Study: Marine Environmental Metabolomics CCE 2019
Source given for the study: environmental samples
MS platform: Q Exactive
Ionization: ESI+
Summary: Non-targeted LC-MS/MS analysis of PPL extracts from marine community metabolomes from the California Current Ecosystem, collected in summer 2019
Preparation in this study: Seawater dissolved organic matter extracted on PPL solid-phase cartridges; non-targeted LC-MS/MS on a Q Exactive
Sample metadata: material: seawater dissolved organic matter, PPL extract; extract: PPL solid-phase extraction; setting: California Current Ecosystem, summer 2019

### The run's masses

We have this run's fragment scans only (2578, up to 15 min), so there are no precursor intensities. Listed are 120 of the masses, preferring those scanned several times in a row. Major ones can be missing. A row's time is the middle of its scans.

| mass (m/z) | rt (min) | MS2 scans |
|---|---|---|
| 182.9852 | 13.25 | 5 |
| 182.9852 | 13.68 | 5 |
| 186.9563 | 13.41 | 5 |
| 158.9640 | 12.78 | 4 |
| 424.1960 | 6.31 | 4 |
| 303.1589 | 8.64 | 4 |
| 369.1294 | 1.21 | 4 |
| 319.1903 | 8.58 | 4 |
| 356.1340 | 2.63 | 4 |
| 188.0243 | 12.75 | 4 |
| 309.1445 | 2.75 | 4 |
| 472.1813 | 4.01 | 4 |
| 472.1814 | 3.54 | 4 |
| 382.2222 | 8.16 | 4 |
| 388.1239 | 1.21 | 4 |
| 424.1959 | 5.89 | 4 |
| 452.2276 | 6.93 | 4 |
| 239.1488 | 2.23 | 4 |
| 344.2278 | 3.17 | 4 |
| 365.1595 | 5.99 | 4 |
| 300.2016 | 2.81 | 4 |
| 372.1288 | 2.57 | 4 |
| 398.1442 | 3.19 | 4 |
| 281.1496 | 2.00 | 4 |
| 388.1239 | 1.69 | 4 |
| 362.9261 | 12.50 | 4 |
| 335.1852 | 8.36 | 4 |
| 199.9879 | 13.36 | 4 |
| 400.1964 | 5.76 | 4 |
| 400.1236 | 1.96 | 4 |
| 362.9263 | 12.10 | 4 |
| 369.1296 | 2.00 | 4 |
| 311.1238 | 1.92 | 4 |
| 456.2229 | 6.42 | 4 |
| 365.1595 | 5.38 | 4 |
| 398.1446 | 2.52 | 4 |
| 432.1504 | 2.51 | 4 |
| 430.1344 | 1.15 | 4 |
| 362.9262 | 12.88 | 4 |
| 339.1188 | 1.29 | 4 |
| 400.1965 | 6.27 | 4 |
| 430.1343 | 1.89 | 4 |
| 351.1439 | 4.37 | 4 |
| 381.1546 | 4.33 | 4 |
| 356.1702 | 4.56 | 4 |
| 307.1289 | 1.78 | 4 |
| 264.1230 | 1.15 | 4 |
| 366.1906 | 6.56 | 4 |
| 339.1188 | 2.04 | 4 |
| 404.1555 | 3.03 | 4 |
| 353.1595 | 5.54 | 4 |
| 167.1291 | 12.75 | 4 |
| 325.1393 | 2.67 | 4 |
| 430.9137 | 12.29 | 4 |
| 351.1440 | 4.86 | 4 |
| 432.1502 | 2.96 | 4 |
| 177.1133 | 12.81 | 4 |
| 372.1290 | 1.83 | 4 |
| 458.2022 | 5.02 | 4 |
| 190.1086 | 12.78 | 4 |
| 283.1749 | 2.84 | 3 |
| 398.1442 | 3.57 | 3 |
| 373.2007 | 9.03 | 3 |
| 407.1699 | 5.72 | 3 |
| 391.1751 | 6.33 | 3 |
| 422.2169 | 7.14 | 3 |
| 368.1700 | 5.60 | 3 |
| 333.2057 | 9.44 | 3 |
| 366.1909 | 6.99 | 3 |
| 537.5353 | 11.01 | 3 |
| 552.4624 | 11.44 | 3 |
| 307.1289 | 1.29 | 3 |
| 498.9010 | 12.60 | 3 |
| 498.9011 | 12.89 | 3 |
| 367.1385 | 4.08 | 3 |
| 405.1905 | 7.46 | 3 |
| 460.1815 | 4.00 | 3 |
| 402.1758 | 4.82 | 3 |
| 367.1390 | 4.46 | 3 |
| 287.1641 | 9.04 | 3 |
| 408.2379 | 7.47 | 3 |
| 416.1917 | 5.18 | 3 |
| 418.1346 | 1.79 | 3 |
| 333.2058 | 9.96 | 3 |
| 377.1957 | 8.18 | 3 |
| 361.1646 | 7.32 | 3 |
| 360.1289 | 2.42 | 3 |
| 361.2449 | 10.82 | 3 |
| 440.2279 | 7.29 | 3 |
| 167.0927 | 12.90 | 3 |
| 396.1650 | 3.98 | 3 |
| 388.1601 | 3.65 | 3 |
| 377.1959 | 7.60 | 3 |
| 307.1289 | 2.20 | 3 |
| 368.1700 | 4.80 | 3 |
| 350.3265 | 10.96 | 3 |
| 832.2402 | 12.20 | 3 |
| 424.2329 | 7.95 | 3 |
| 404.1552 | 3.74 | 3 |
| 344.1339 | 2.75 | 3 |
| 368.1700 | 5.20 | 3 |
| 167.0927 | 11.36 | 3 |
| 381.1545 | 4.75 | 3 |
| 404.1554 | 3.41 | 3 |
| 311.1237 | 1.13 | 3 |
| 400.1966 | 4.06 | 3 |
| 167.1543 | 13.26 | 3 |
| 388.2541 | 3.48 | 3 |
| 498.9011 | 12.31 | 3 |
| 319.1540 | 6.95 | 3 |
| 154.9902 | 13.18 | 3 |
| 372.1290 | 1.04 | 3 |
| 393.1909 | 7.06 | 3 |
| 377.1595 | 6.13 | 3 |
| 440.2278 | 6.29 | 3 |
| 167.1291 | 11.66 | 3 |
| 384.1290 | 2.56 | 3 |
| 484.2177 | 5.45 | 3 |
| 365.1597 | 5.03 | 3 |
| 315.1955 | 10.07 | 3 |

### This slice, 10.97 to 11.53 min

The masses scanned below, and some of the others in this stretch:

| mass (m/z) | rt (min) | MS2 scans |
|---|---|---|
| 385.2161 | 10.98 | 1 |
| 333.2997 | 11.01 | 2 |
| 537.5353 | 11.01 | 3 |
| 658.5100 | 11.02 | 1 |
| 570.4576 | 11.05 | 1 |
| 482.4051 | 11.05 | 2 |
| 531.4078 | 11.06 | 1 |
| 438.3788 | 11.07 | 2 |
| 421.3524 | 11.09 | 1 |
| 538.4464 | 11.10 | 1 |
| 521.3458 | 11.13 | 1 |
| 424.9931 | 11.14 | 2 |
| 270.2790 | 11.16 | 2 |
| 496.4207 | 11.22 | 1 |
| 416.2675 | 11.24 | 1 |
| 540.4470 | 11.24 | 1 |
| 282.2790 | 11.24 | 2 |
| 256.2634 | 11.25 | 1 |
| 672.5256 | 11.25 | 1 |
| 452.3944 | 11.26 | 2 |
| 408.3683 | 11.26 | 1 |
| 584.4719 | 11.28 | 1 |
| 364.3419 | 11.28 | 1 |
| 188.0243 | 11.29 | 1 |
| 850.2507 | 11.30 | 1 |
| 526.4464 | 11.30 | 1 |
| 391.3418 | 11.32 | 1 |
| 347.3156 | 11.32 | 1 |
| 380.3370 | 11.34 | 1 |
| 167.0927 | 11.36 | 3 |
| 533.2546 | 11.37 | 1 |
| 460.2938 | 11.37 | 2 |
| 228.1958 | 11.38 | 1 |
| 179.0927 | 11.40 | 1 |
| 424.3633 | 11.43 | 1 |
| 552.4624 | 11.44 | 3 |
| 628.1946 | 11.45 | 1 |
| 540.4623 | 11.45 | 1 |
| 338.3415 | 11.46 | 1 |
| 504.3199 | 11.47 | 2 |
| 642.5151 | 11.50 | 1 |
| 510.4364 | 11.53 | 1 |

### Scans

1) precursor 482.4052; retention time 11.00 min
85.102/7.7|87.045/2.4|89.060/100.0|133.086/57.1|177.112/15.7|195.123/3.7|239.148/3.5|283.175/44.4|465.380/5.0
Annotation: C25H56NO7+; most likely C25H52O7 as [M+NH4]+. No structure assigned. Likely class: Organooxygen compounds.
Possible structures for C25H52O7 [M+NH4]+ (probability): CCCCCCCCCCCCCOCCOCCOCCOCCOCCOCCO (27%); CCCCCCCCCCCC(C)OCCOCCOCCOCCOCCOCCO (in silico) (8%); none of these (65%)
Assigned peaks: m/z 465.380 C25H53O7+ loss of NH3; m/z 283.175 C12H27O7+ loss of C13H29N; m/z 85.102 C6H13+

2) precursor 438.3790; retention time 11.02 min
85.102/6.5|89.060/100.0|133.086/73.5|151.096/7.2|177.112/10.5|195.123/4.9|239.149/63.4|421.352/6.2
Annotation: C23H52NO6+; most likely C23H48O6 as [M+NH4]+. No structure assigned. Likely class: Organooxygen compounds.
Possible structures for C23H48O6 [M+NH4]+ (probability): 2-[2-[2-[2-(2-tridecoxyethoxy)ethoxy]ethoxy]ethoxy]ethanol, CCCCCCCCCCCCCOCCOCCOCCOCCOCCO (20%); CCCCCCCCCCCC(C)OCCOCCOCCOCCOCCO (in silico) (11%); none of these (69%)
Assigned peaks: m/z 239.149 C10H23O6+ loss of C13H29N; m/z 195.123 C8H19O5+; m/z 151.096 C6H15O4+; m/z 85.102 C6H13+

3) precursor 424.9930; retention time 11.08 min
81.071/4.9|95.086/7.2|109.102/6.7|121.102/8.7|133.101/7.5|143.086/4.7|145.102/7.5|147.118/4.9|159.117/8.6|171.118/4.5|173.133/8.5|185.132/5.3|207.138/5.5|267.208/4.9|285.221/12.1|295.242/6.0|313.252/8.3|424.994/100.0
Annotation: Small ions: 173.133 C13H17+, 159.117 C12H15+, 147.118 C11H15+, 143.086 C11H11+, 133.101 C10H13+, 121.102 C9H13+, 109.102 C8H13+, 95.086 C7H11+, 81.071 C6H9+.

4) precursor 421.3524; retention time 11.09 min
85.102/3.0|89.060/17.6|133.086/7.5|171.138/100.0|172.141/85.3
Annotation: Elutes with scan 2, and together they fit one molecule, C23H48O6, as [M+NH4]+ there and [M+H]+ here. So this ion is probably C23H49O6+.
Possible structures for C23H48O6 [M+H]+ (probability): 2-[2-[2-[2-(2-tridecoxyethoxy)ethoxy]ethoxy]ethoxy]ethanol, CCCCCCCCCCCCCOCCOCCOCCOCCOCCO (26%); none of these (74%)
Assigned peaks: m/z 171.138 C10H19O2+

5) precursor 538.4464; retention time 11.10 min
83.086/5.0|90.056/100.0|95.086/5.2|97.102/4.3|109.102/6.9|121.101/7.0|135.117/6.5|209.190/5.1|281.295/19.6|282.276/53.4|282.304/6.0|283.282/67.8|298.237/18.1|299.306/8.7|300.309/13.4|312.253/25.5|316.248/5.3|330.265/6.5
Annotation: C32H60NO5+; most likely C32H59NO5 as [M+H]+. No structure assigned.

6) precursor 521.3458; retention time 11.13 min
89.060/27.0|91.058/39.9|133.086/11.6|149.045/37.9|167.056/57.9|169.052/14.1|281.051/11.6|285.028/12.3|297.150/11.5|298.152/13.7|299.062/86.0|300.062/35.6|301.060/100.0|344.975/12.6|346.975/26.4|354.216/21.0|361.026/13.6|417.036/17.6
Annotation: Small ions: 149.045 C5H9O5+, 133.086 C6H13O3+, 89.060 C4H9O2+. Possible markers: 89.060 (polyethylene glycol unit).

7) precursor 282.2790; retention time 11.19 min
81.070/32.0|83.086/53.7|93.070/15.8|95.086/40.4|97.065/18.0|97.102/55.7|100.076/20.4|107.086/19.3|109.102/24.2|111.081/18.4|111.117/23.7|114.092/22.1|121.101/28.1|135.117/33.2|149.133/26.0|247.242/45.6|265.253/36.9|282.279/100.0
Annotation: A weak lead: FA 18:1 amide, C18H35NO, [M+H]+.
Assigned peaks: m/z 282.279 precursor; m/z 247.242 C18H31+ loss of H2O + NH3; m/z 149.133 C11H17+; m/z 135.117 C10H15+; m/z 121.101 C9H13+; m/z 114.092 C6H12NO+ loss of C12H24; m/z 111.117 C8H15+ loss of C10H21NO; m/z 111.081 C7H11O+ loss of C11H25N; m/z 109.102 C8H13+ loss of C10H23NO; m/z 107.086 C8H11+; m/z 100.076 C5H10NO+ loss of C13H26; m/z 97.102 C7H13+ loss of C11H23NO; m/z 97.065 C6H9O+ loss of C12H27N; m/z 95.086 C7H11+ loss of C11H25NO; m/z 93.070 C7H9+; m/z 83.086 C6H11+ loss of C12H25NO; m/z 81.070 C6H9+

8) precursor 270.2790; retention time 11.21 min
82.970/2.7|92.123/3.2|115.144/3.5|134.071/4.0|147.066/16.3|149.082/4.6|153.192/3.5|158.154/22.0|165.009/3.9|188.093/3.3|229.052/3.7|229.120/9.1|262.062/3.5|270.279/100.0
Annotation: Tentative composition C17H36NO+. A better scan would help confirm this.

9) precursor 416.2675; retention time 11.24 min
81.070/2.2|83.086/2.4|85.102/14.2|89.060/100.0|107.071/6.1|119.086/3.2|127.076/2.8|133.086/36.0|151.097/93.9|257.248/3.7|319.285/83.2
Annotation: Likely 2-[2-(2-dodecoxyethoxy)ethoxy]ethyl hydrogen sulfate, CCCCCCCCCCCCOCCOCCOCCOS(=O)(=O)O or a close isomer (C18H38O7S, [M+NH4]+).
Assigned peaks: m/z 319.285 C18H39O4+ loss of H3NO3S; m/z 151.097 C6H15O4+; m/z 133.086 C6H13O3+; m/z 107.071 C4H11O3+; m/z 89.060 C4H9O2+; m/z 85.102 C6H13+

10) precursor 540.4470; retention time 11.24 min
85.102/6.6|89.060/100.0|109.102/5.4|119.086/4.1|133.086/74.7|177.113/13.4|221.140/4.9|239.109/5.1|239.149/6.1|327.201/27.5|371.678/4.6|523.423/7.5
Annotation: [M+NH4]+ of C28H58O8; a weak lead is CCCCCCCCCCCCCCOCCOCCOCCOCCOCCOCCOCCO or something close to it.
Assigned peaks: m/z 523.423 C28H59O8+ loss of NH3; m/z 239.149 C10H23O6+; m/z 119.086 C9H11+; m/z 109.102 C8H13+; m/z 85.102 C6H13+

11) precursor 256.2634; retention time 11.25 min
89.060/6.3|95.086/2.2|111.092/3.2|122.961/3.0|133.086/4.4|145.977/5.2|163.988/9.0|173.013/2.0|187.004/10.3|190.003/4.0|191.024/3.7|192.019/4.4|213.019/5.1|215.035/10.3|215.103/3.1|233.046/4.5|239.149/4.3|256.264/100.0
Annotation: Ion formula C16H34NO+; adduct and structure open. A better scan would help confirm this.

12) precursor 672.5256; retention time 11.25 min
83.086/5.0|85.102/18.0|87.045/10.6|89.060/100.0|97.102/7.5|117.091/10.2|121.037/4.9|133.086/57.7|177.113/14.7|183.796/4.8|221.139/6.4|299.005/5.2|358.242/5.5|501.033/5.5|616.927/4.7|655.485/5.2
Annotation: C34H74NO11+; most likely C34H70O11 as [M+NH4]+. No structure assigned.
Possible structures for C34H70O11 [M+NH4]+ (probability): CCCCCCCCCCCCCCOCCOCCOCCOCCOCCOCCOCCOCCOCCOCCO (50%); none of these (50%)
Assigned peaks: m/z 221.139 C10H21O5+; m/z 177.113 C8H17O4+; m/z 133.086 C6H13O3+; m/z 117.091 C6H13O2+; m/z 97.102 C7H13+; m/z 89.060 C4H9O2+; m/z 87.045 C4H7O2+; m/z 85.102 C6H13+; m/z 83.086 C6H11+

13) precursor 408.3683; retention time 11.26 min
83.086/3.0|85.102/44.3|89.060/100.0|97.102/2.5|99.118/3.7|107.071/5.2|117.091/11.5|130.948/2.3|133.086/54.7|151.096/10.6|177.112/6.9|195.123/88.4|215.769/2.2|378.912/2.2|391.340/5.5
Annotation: [M+NH4]+ of C22H46O5; a weak lead is 2-[2-[2-(2-tetradecoxyethoxy)ethoxy]ethoxy]ethanol, CCCCCCCCCCCCCCOCCOCCOCCOCCO or something close to it. Likely class: Organooxygen compounds.
Assigned peaks: m/z 195.123 C8H19O5+; m/z 151.096 C6H15O4+; m/z 117.091 C6H13O2+; m/z 107.071 C4H11O3+; m/z 85.102 C6H13+

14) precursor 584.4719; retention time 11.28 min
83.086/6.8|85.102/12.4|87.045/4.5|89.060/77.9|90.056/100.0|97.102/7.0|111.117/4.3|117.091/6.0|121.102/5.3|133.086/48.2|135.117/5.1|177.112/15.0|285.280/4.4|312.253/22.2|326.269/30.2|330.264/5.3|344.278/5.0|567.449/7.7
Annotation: Ion formula C30H66NO9+; adduct and structure open. A better scan would help confirm this.
Assigned peaks: m/z 567.449 C30H63O9+ loss of NH3; m/z 285.280 C18H37O2+; m/z 177.112 C8H17O4+; m/z 135.117 C10H15+; m/z 133.086 C6H13O3+; m/z 121.102 C9H13+; m/z 117.091 C6H13O2+; m/z 111.117 C8H15+; m/z 97.102 C7H13+; m/z 89.060 C4H9O2+; m/z 87.045 C4H7O2+; m/z 85.102 C6H13+; m/z 83.086 C6H11+

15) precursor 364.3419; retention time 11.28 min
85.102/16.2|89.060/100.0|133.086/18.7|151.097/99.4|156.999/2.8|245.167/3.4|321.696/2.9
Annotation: [M+NH4]+ of C20H42O4; a weak lead is 2-[2-(2-tetradecoxyethoxy)ethoxy]ethanol, CCCCCCCCCCCCCCOCCOCCOCCO or something close to it.
Assigned peaks: m/z 151.097 C6H15O4+; m/z 85.102 C6H13+

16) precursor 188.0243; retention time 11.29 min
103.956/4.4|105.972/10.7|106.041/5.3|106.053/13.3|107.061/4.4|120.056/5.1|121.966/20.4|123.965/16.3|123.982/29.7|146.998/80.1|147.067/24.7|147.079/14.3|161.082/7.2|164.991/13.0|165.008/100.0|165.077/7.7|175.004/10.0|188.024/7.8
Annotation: Probably not a sample metabolite as such: iron adduct ion, FeC5H12N2O2+. A better scan would help confirm this.

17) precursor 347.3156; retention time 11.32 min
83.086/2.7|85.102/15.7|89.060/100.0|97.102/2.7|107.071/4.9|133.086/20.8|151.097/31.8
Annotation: Appears at about the same time as scan 15, and the two masses fit one molecule, C20H42O4, as [M+NH4]+ there and [M+H]+ here. Likely 2-[2-(2-tetradecoxyethoxy)ethoxy]ethanol, CCCCCCCCCCCCCCOCCOCCOCCO or a close isomer (C20H42O4, [M+H]+).
Assigned peaks: m/z 151.097 C6H15O4+ loss of C14H28; m/z 107.071 C4H11O3+; m/z 85.102 C6H13+

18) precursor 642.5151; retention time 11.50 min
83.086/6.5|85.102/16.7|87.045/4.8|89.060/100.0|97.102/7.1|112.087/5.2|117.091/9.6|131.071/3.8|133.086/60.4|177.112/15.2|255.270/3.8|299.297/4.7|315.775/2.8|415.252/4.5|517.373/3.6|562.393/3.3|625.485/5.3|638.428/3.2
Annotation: C33H72NO10+; most likely C33H68O10 as [M+NH4]+. No structure assigned.
Possible structures for C33H68O10 [M+NH4]+ (probability): CCCCCCCCCCCCCCCOCCOCCOCCOCCOCCOCCOCCOCCOCCO (51%); none of these (49%)
Assigned peaks: m/z 133.086 C6H13O3+; m/z 117.091 C6H13O2+; m/z 97.102 C7H13+; m/z 89.060 C4H9O2+; m/z 87.045 C4H7O2+; m/z 85.102 C6H13+; m/z 83.086 C6H11+

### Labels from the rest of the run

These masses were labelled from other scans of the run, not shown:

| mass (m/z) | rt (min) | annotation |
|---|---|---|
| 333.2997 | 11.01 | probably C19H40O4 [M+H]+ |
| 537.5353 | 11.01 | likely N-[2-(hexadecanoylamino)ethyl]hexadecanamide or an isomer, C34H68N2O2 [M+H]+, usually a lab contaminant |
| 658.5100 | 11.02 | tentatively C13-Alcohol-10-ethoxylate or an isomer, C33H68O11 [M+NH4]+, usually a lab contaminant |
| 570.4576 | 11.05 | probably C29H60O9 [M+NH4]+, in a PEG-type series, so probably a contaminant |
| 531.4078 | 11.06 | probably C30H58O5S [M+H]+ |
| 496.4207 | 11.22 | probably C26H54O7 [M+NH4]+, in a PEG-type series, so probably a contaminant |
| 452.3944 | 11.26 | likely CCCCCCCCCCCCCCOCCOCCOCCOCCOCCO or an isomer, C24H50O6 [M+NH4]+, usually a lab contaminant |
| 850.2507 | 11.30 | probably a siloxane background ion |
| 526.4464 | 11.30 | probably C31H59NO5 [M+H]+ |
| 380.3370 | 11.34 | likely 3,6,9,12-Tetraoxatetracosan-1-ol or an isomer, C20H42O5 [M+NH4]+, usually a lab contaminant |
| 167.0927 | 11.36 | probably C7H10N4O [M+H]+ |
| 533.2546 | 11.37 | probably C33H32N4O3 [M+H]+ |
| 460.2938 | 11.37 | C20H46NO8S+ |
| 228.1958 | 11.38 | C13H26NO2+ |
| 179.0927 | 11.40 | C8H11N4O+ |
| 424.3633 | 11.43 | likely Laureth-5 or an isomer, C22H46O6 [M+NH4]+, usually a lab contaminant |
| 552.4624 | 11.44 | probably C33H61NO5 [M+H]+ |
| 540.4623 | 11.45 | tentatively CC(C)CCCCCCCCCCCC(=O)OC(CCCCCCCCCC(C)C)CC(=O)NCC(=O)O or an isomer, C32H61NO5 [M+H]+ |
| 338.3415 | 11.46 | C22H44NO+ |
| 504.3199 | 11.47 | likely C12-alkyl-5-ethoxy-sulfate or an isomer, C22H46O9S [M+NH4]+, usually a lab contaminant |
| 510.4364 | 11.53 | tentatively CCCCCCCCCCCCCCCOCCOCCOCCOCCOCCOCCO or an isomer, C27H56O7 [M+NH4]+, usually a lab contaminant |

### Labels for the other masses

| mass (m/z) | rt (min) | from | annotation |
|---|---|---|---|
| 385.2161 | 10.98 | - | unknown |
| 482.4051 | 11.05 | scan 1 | probably C25H52O7 [M+NH4]+, in a PEG-type series, so probably a contaminant |
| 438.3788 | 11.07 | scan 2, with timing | probably [M+NH4]+ of the molecule that gives 421.3524 (C23H48O6) |
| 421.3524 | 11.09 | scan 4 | probably C23H48O6 [M+H]+ |
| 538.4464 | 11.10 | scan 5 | probably C32H59NO5 [M+H]+ |
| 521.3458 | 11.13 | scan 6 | unknown |
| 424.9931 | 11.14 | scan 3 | unknown |
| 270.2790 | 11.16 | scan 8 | tentatively C17H36NO+ |
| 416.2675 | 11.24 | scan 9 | likely 2-[2-(2-dodecoxyethoxy)ethoxy]ethyl hydrogen sulfate or an isomer, C18H38O7S [M+NH4]+, usually a lab contaminant |
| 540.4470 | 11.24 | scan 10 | tentatively CCCCCCCCCCCCCCOCCOCCOCCOCCOCCOCCOCCO or an isomer, C28H58O8 [M+NH4]+, usually a lab contaminant |
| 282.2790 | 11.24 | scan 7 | tentatively FA 18:1 amide, C18H35NO [M+H]+, usually a lab contaminant |
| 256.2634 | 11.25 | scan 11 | probably C16H34NO+ |
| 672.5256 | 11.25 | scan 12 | probably C34H70O11 [M+NH4]+, in a PEG-type series, so probably a contaminant |
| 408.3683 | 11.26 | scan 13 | tentatively 2-[2-[2-(2-tetradecoxyethoxy)ethoxy]ethoxy]ethanol or an isomer, C22H46O5 [M+NH4]+, usually a lab contaminant |
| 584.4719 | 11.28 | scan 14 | probably C30H66NO9+, in a PEG-type series, so probably a contaminant |
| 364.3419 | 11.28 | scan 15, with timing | probably [M+NH4]+ of the molecule that gives 347.3156 (likely 2-[2-(2-tetradecoxyethoxy)ethoxy]ethanol or an isomer), usually a lab contaminant |
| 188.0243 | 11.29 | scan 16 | probably an iron adduct ion |
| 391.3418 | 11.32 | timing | probably [M+H]+ of the molecule that gives 408.3683 (C22H46O5), usually a lab contaminant |
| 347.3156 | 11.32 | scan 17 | likely 2-[2-(2-tetradecoxyethoxy)ethoxy]ethanol or an isomer, C20H42O4 [M+H]+, usually a lab contaminant |
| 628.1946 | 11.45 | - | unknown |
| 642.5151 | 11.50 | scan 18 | probably C33H68O10 [M+NH4]+ |

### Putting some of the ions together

- At 11.09 min, 2 masses probably come from one molecule, C23H48O6: 421.3524 [M+H]+ and 438.3788 [M+NH4]+.
- At 11.26 min, 2 masses probably come from one molecule, tentatively 2-[2-[2-(2-tetradecoxyethoxy)ethoxy]ethoxy]ethanol or an isomer (C22H46O5), usually a lab contaminant: 408.3683 [M+NH4]+ and 391.3418 [M+H]+.
- At 11.32 min, 2 masses probably come from one molecule, likely 2-[2-(2-tetradecoxyethoxy)ethoxy]ethanol or an isomer (C20H42O4), usually a lab contaminant: 347.3156 [M+H]+ and 364.3419 [M+NH4]+.